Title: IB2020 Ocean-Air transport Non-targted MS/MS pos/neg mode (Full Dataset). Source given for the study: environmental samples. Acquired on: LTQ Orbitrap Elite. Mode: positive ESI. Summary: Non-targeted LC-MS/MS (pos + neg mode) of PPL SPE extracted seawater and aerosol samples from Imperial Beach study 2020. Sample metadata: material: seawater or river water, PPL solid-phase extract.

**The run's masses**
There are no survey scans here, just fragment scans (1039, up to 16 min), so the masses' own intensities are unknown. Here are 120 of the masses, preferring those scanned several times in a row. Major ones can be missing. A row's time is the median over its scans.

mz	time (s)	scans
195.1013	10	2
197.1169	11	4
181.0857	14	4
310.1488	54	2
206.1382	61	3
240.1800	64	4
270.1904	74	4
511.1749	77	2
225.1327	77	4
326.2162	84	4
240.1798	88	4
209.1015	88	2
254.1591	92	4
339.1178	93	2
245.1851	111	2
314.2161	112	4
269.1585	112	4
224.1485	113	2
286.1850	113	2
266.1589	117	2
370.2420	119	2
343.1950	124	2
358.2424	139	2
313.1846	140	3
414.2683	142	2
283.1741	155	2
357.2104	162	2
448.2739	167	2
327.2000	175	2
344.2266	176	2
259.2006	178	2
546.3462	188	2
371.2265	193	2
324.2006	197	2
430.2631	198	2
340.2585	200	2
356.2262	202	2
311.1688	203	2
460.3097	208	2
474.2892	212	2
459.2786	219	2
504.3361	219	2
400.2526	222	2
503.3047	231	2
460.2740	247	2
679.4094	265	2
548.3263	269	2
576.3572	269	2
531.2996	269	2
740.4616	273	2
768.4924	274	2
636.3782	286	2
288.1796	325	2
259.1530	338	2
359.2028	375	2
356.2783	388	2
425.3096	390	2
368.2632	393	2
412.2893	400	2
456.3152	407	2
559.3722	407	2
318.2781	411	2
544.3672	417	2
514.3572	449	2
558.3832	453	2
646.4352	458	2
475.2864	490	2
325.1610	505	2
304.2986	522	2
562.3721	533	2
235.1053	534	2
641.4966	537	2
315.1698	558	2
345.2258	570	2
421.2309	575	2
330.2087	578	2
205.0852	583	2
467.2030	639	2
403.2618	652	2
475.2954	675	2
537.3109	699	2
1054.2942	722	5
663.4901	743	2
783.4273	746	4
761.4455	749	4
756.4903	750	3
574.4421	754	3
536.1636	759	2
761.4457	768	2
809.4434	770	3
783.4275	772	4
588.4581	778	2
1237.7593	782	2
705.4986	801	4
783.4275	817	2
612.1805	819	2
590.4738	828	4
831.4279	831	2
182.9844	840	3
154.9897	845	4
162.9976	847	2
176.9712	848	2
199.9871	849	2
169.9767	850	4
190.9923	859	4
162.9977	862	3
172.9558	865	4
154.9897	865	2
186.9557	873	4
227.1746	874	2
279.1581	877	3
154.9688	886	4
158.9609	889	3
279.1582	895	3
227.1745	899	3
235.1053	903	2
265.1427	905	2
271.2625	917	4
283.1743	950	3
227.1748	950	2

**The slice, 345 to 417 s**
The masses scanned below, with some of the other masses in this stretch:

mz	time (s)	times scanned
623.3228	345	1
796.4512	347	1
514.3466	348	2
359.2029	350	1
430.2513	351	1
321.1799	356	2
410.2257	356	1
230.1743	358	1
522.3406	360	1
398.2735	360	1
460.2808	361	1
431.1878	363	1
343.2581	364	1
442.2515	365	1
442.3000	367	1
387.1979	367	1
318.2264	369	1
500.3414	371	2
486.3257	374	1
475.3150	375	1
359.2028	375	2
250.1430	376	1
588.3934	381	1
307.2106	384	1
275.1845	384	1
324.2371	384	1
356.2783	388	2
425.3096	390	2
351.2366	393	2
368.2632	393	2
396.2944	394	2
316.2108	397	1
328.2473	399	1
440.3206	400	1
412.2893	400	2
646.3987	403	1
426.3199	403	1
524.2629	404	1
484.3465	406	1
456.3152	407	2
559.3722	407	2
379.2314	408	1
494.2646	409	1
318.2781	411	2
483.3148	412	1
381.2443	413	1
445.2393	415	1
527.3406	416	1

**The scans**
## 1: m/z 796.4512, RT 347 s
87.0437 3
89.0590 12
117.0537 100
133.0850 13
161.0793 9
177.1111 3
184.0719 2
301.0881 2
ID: Likely formula C34H66O19 ([M+NH4]+, ion C34H70NO19+). Confidence 0.95. Likely class: Carboxylic acids and derivatives.
Possible structures for C34H66O19 [M+NH4]+ (probability):
- 0.49 COC(=O)COCCOCCOCCOCCOCCOCCOCCOCCOCCOCCOCCOCCOCCOCCOCC(=O)OC
- 0.13 O=C(O)CCOCCOCCOCCOCCOCCOCCOCCOCCOCCOCCOCCOCCOCCOCCOCCC(=O)O
- 0.38 not listed
Annotated peaks:
- m/z 89.0590 C4H9O2+
- m/z 117.0537 C5H9O3+
- m/z 133.0850 C6H13O3+
- m/z 161.0793 C7H13O4+

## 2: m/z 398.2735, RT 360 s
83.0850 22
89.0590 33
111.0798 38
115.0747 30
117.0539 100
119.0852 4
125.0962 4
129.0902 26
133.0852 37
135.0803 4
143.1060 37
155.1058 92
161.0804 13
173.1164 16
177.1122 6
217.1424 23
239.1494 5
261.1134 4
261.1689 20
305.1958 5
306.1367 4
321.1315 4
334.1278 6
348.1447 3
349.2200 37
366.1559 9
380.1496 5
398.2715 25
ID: Likely formula C18H36O8 ([M+NH4]+, ion C18H40NO8+). Confidence 0.98.
Annotated peaks:
- m/z 83.0850 C6H11+
- m/z 89.0590 C4H9O2+
- m/z 111.0798 C7H11O+
- m/z 115.0747 C6H11O2+
- m/z 117.0539 C5H9O3+
- m/z 125.0962 C8H13O+
- m/z 129.0902 C7H13O2+
- m/z 133.0852 C6H13O3+
- m/z 143.1060 C8H15O2+
- m/z 155.1058 C9H15O2+
- m/z 161.0804 C7H13O4+
- m/z 173.1164 C9H17O3+
- m/z 217.1424 C11H21O4+
- m/z 349.2200 C17H33O7+
- m/z 398.2715 precursor

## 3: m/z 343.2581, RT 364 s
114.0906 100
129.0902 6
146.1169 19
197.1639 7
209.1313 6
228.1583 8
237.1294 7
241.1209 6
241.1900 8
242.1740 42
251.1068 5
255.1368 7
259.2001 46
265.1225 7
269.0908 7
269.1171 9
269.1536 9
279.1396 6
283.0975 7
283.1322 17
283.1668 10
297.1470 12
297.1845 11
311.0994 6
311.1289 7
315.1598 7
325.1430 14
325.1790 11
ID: Likely formula C18H34N2O4 ([M+H]+, ion C18H35N2O4+). Confidence 0.98.
Annotated peaks:
- m/z 114.0906 C6H12NO+
- m/z 129.0902 C7H13O2+
- m/z 146.1169 C7H16NO2+
- m/z 197.1639 C11H21N2O+
- m/z 228.1583 C12H22NO3+
- m/z 241.1900 C13H25N2O2+
- m/z 242.1740 C13H24NO3+
- m/z 259.2001 C13H27N2O3+

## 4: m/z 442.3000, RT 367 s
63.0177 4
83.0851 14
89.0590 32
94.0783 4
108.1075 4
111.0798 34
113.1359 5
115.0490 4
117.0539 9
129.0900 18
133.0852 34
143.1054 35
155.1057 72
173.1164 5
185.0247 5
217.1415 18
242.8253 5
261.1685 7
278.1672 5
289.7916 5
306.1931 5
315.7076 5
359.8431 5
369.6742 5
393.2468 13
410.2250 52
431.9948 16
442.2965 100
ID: Likely formula C20H40O9 ([M+NH4]+, ion C20H44NO9+). Confidence 0.92.
Annotated peaks:
- m/z 83.0851 C6H11+
- m/z 89.0590 C4H9O2+
- m/z 111.0798 C7H11O+
- m/z 117.0539 C5H9O3+
- m/z 129.0900 C7H13O2+
- m/z 133.0852 C6H13O3+
- m/z 143.1054 C8H15O2+
- m/z 155.1057 C9H15O2+
- m/z 173.1164 C9H17O3+
- m/z 217.1415 C11H21O4+
- m/z 442.2965 precursor

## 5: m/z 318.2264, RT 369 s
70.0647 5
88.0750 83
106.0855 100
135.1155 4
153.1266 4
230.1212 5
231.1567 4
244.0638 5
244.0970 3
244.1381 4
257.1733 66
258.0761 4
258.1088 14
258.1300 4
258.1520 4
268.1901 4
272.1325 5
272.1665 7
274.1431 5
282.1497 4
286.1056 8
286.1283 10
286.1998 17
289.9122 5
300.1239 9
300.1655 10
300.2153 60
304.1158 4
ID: Likely formula C16H31NO5 ([M+H]+, ion C16H32NO5+). Confidence 0.95.
Possible structures for C16H31NO5 [M+H]+ (probability):
- 0.20 O=C(O)CCCCCCCCCCC(=O)OCCNCCO (in silico)
- 0.80 not listed
Annotated peaks:
- m/z 70.0647 C4H8N+
- m/z 88.0750 C4H10NO+
- m/z 106.0855 C4H12NO2+
- m/z 153.1266 C10H17O+
- m/z 257.1733 C14H25O4+
- m/z 286.1998 C15H28NO4+
- m/z 300.2153 C16H30NO4+

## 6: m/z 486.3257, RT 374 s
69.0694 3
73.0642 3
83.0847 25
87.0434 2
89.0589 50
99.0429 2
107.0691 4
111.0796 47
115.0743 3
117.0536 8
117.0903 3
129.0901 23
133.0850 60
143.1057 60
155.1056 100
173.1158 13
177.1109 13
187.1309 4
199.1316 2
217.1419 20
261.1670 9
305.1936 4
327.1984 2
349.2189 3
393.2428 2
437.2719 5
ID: Likely formula C22H44O10 ([M+NH4]+, ion C22H48NO10+). Confidence 0.98.
Annotated peaks:
- m/z 83.0847 C6H11+
- m/z 89.0589 C4H9O2+
- m/z 111.0796 C7H11O+
- m/z 117.0536 C5H9O3+
- m/z 129.0901 C7H13O2+
- m/z 133.0850 C6H13O3+
- m/z 143.1057 C8H15O2+
- m/z 155.1056 C9H15O2+
- m/z 173.1158 C9H17O3+
- m/z 177.1109 C8H17O4+
- m/z 217.1419 C11H21O4+
- m/z 261.1670 C13H25O5+
- m/z 437.2719 C21H41O9+

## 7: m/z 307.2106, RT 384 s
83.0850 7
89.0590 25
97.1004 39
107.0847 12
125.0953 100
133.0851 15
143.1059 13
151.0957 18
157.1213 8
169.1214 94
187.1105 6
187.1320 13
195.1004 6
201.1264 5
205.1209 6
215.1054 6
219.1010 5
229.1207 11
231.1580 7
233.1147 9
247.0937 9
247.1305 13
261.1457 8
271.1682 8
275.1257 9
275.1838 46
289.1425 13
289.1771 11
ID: Likely formula C15H30O6 ([M+H]+, ion C15H31O6+). Confidence 0.97. Likely class: Fatty Acyls.
Possible structures for C15H30O6 [M+H]+ (probability):
- 0.07 COCCCCCCCC(=O)OCCOCCOCCO (in silico)
- 0.03 COC(=O)CCCCCCCOCCOCCOCCO (in silico)
- 0.90 not listed
Annotated peaks:
- m/z 83.0850 C6H11+
- m/z 89.0590 C4H9O2+
- m/z 97.1004 C7H13+
- m/z 107.0847 C8H11+
- m/z 125.0953 C8H13O+
- m/z 133.0851 C6H13O3+
- m/z 143.1059 C8H15O2+
- m/z 151.0957 C6H15O4+
- m/z 157.1213 C9H17O2+
- m/z 187.1320 C10H19O3+
- m/z 205.1209 C13H17O2+
- m/z 231.1580 C12H23O4+
- m/z 275.1838 C14H27O5+

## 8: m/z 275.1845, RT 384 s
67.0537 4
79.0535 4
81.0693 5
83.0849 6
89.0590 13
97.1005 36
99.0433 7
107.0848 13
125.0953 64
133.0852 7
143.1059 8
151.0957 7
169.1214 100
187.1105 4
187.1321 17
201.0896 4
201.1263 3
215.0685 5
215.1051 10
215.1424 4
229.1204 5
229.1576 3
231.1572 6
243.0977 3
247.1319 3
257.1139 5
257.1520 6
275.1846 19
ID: The ion is C14H27O5+. Confidence 1.00.
Annotated peaks:
- m/z 79.0535 C6H7+
- m/z 81.0693 C6H9+
- m/z 83.0849 C6H11+
- m/z 89.0590 C4H9O2+
- m/z 97.1005 C7H13+
- m/z 99.0433 C5H7O2+
- m/z 107.0848 C8H11+
- m/z 125.0953 C8H13O+
- m/z 133.0852 C6H13O3+
- m/z 143.1059 C8H15O2+
- m/z 151.0957 C6H15O4+
- m/z 169.1214 C10H17O2+
- m/z 187.1321 C10H19O3+
- m/z 231.1572 C12H23O4+
- m/z 275.1846 precursor

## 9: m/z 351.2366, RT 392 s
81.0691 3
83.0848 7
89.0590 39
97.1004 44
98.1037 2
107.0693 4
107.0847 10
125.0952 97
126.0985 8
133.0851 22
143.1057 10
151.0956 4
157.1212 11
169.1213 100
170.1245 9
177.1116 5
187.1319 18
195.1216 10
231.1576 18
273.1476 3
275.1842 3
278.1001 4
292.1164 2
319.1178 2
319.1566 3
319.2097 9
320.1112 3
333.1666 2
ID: Likely formula C17H34O7 ([M+H]+, ion C17H35O7+). Confidence 0.98. Likely class: Fatty Acyls.
Annotated peaks:
- m/z 83.0848 C6H11+
- m/z 89.0590 C4H9O2+
- m/z 97.1004 C7H13+
- m/z 107.0693 C4H11O3+
- m/z 107.0847 C8H11+
- m/z 125.0952 C8H13O+
- m/z 133.0851 C6H13O3+
- m/z 143.1057 C8H15O2+
- m/z 151.0956 C6H15O4+
- m/z 157.1212 C9H17O2+
- m/z 169.1213 C10H17O2+
- m/z 177.1116 C8H17O4+
- m/z 187.1319 C10H19O3+
- m/z 195.1216 C8H19O5+
- m/z 231.1576 C12H23O4+
- m/z 319.2097 C16H31O6+

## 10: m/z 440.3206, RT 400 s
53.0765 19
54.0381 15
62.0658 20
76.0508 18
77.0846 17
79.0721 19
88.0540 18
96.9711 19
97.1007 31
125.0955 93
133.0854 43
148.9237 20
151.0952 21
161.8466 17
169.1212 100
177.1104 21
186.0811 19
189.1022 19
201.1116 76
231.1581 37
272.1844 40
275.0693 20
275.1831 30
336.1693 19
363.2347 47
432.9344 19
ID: Likely formula C21H42O8 ([M+NH4]+, ion C21H46NO8+). This scan alone may not settle the call. Confidence 0.92.
Possible structures for C21H42O8 [M+NH4]+ (probability):
- 0.09 CC(O)COC(C)COC(C)COC(C)COC(C)COC(C)COCC1CO1 (in silico)
- 0.03 CC(=O)COC(C)COC(C)COC(C)COC(C)COC(C)COC(C)CO (in silico)
- 0.88 not listed
Annotated peaks:
- m/z 97.1007 C7H13+
- m/z 125.0955 C8H13O+
- m/z 133.0854 C6H13O3+
- m/z 151.0952 C6H15O4+
- m/z 169.1212 C10H17O2+
- m/z 177.1104 C8H17O4+
- m/z 201.1116 C10H17O4+
- m/z 231.1581 C12H23O4+
- m/z 363.2347 C18H35O7+

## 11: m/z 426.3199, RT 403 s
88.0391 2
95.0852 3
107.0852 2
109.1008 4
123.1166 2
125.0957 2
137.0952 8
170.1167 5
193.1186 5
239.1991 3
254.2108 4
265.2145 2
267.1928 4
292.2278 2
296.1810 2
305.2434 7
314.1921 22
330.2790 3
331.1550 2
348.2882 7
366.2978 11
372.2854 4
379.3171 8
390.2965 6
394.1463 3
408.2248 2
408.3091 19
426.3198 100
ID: Likely formula C24H43NO5 ([M+H]+, ion C24H44NO5+). This scan alone may not settle the call. Confidence 0.76.
Possible structures for C24H43NO5 [M+H]+ (probability):
- 0.17 CCCCCC(O)C=CC=C(CCC1NC(C)CCCC1CC(=O)O)CC(O)CO (in silico)
- 0.03 CCCCC(O)C(O)C=CC=C(CCCO)CCC1NC(C)CCCC1CC(=O)O (in silico)
- 0.80 not listed
Annotated peaks:
- m/z 88.0391 C3H6NO2+
- m/z 95.0852 C7H11+
- m/z 107.0852 C8H11+
- m/z 109.1008 C8H13+
- m/z 123.1166 C9H15+
- m/z 125.0957 C8H13O+
- m/z 137.0952 C9H13O+
- m/z 170.1167 C9H16NO2+
- m/z 239.1991 C15H27O2+
- m/z 265.2145 C17H29O2+
- m/z 267.1928 C16H27O3+
- m/z 348.2882 C22H38NO2+
- m/z 366.2978 C22H40NO3+
- m/z 390.2965 C24H40NO3+
- m/z 408.3091 C24H42NO4+
- m/z 426.3198 precursor

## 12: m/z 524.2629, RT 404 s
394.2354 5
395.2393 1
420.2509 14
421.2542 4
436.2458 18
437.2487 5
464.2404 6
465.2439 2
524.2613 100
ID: Best ion formula, uncertain: C30H38NO7+. Confidence 0.69.
Annotated peaks:
- m/z 394.2354 C25H32NO3+
- m/z 420.2509 C27H34NO3+
- m/z 436.2458 C27H34NO4+
- m/z 464.2404 C28H34NO5+
- m/z 524.2613 precursor

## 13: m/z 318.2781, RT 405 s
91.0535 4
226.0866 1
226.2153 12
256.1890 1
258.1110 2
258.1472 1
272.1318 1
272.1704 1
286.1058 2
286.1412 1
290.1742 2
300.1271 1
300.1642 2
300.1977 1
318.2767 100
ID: Likely formula C21H36NO ([M]+, ion C21H36NO+). This scan alone may not settle the call. Confidence 0.82.
Possible structures for C21H36NO [M]+ (probability):
- 0.19 CC(=O)CCCCCCCCCC[N+](C)(C)Cc1ccccc1 (in silico)
- 0.81 not listed
Annotated peaks:
- m/z 91.0535 C7H7+
- m/z 226.2153 C14H28NO+
- m/z 318.2767 precursor

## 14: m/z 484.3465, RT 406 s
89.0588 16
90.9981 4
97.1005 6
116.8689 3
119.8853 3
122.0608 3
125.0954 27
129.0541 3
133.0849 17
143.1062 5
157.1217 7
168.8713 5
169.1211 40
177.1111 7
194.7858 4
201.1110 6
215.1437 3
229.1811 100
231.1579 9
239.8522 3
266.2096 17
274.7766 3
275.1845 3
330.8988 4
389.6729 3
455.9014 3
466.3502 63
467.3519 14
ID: Best ion formula, uncertain: C23H50NO9+. This scan alone may not settle the call. Confidence 0.74.
Annotated peaks:
- m/z 89.0588 C4H9O2+
- m/z 97.1005 C7H13+
- m/z 125.0954 C8H13O+
- m/z 133.0849 C6H13O3+
- m/z 143.1062 C8H15O2+
- m/z 157.1217 C9H17O2+
- m/z 169.1211 C10H17O2+
- m/z 177.1111 C8H17O4+
- m/z 201.1110 C10H17O4+
- m/z 229.1811 C16H23N+•
- m/z 231.1579 C12H23O4+
- m/z 266.2096 C16H28NO2+

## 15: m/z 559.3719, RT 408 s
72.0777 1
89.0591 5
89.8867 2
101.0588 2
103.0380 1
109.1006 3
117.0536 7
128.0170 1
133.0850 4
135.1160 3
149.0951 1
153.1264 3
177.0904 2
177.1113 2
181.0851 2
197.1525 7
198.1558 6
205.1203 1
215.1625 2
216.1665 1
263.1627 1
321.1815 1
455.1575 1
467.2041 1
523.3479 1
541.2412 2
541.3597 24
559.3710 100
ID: Best ion formula, uncertain: C32H51N2O6+. Confidence 0.62.
Annotated peaks:
- m/z 101.0588 C5H9O2+
- m/z 103.0380 C4H7O3+
- m/z 109.1006 C8H13+
- m/z 117.0536 C5H9O3+
- m/z 135.1160 C10H15+
- m/z 149.0951 C10H13O+
- m/z 153.1264 C10H17O+
- m/z 177.0904 C11H13O2+
- m/z 181.0851 C10H13O3+
- m/z 197.1525 C12H21O2+
- m/z 205.1203 C13H17O2+
- m/z 215.1625 C12H23O3+
- m/z 263.1627 C16H23O3+
- m/z 523.3479 C32H47N2O4+
- m/z 541.3597 C32H49N2O5+
- m/z 559.3710 precursor

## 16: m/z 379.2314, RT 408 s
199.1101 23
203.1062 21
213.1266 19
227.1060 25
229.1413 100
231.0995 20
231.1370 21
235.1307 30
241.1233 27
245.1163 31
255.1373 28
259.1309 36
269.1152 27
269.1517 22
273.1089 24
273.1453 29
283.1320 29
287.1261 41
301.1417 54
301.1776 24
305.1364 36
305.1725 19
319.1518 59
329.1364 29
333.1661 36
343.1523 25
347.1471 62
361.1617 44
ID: The ion is C18H35O8+. This scan alone may not settle the call.

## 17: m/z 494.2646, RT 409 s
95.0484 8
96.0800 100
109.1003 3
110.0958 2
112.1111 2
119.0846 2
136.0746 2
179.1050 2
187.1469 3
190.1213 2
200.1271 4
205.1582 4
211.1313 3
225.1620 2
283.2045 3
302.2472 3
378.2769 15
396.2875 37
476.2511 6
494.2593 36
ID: Losses from the precursor: H3PO4 to 396.2875. Small ions: 96.0800 C6H10N+, 95.0484 C6H7O+. Formula candidates: C27H41ClNO5+ 0.09.

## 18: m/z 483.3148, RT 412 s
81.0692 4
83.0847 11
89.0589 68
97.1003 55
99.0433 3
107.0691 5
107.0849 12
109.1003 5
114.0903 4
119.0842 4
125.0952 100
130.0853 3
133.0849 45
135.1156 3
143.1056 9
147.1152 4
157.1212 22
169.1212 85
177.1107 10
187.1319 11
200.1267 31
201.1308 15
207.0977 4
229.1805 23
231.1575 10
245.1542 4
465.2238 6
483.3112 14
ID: The ion is C23H47O10+. This ion alone may not settle the call. Confidence 0.93.
Annotated peaks:
- m/z 81.0692 C6H9+
- m/z 83.0847 C6H11+
- m/z 89.0589 C4H9O2+
- m/z 97.1003 C7H13+
- m/z 107.0691 C4H11O3+
- m/z 107.0849 C8H11+
- m/z 109.1003 C8H13+
- m/z 125.0952 C8H13O+
- m/z 133.0849 C6H13O3+
- m/z 143.1056 C8H15O2+
- m/z 147.1152 C11H15+
- m/z 157.1212 C9H17O2+
- m/z 169.1212 C10H17O2+
- m/z 177.1107 C8H17O4+
- m/z 187.1319 C10H19O3+
- m/z 231.1575 C12H23O4+
- m/z 483.3112 precursor

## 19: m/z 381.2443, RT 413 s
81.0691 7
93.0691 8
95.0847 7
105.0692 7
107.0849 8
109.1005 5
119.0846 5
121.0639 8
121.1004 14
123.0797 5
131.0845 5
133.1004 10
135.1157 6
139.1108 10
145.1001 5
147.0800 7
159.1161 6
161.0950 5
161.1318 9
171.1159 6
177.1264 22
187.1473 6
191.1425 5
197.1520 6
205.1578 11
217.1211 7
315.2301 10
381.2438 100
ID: Small ions: 171.1159 C13H15+, 161.1318 C12H17+, 159.1161 C12H15+, 145.1001 C11H13+, 139.1108 C9H15O+, 135.1157 C10H15+, 133.1004 C10H13+, 131.0845 C10H11+, 123.0797 C8H11O+, 121.1004 C9H13+, 121.0639 C8H9O+, 119.0846 C9H11+, 109.1005 C8H13+, 107.0849 C8H11+, 105.0692 C8H9+, 95.0847 C7H11+, 93.0691 C7H9+, 81.0691 C6H9+. Formula candidates: C22H37O3S+ 0.47.

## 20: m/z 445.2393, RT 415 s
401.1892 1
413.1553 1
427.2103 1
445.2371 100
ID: Best ion formula, uncertain: C20H38NaO9+. This ion alone may not settle the call.

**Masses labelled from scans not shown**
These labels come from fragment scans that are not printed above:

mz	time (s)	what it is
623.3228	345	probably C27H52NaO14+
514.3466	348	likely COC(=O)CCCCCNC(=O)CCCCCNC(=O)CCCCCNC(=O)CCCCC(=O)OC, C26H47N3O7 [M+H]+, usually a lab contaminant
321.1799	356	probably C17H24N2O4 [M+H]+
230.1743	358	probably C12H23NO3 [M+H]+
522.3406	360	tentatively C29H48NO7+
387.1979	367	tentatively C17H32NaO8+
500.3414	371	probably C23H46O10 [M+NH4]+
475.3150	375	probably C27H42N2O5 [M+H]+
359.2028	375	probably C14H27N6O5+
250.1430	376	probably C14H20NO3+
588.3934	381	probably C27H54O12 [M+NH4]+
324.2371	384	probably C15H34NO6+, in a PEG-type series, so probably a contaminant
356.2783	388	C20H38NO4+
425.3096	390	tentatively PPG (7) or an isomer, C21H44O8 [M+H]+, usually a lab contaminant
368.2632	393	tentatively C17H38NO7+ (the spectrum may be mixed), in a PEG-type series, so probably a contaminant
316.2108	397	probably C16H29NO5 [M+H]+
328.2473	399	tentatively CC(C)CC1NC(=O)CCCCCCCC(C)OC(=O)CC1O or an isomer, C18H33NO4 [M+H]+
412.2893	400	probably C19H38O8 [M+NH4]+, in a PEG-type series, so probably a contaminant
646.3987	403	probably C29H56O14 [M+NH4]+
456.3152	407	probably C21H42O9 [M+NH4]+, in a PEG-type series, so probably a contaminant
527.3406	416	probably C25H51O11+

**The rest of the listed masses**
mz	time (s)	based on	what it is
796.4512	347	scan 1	probably C34H66O19 [M+NH4]+
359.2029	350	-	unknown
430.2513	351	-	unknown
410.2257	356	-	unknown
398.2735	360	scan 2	probably C18H36O8 [M+NH4]+
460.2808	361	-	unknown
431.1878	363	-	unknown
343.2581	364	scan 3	probably C18H34N2O4 [M+H]+
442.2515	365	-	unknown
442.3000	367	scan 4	probably C20H40O9 [M+NH4]+
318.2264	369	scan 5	probably C16H31NO5 [M+H]+
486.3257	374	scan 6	probably C22H44O10 [M+NH4]+
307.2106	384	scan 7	probably C15H30O6 [M+H]+
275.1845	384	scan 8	C14H27O5+
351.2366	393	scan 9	probably C17H34O7 [M+H]+
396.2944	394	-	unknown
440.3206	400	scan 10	probably C21H42O8 [M+NH4]+
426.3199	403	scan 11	probably C24H43NO5 [M+H]+
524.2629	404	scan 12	tentatively C30H38NO7+
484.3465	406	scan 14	tentatively C23H50NO9+
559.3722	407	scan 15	tentatively C32H51N2O6+
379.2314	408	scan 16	probably C18H35O8+
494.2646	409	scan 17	unknown
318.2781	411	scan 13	probably C21H36NO [M]+
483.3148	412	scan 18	probably C23H47O10+
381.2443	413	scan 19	unknown
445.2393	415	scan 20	tentatively C20H38NaO9+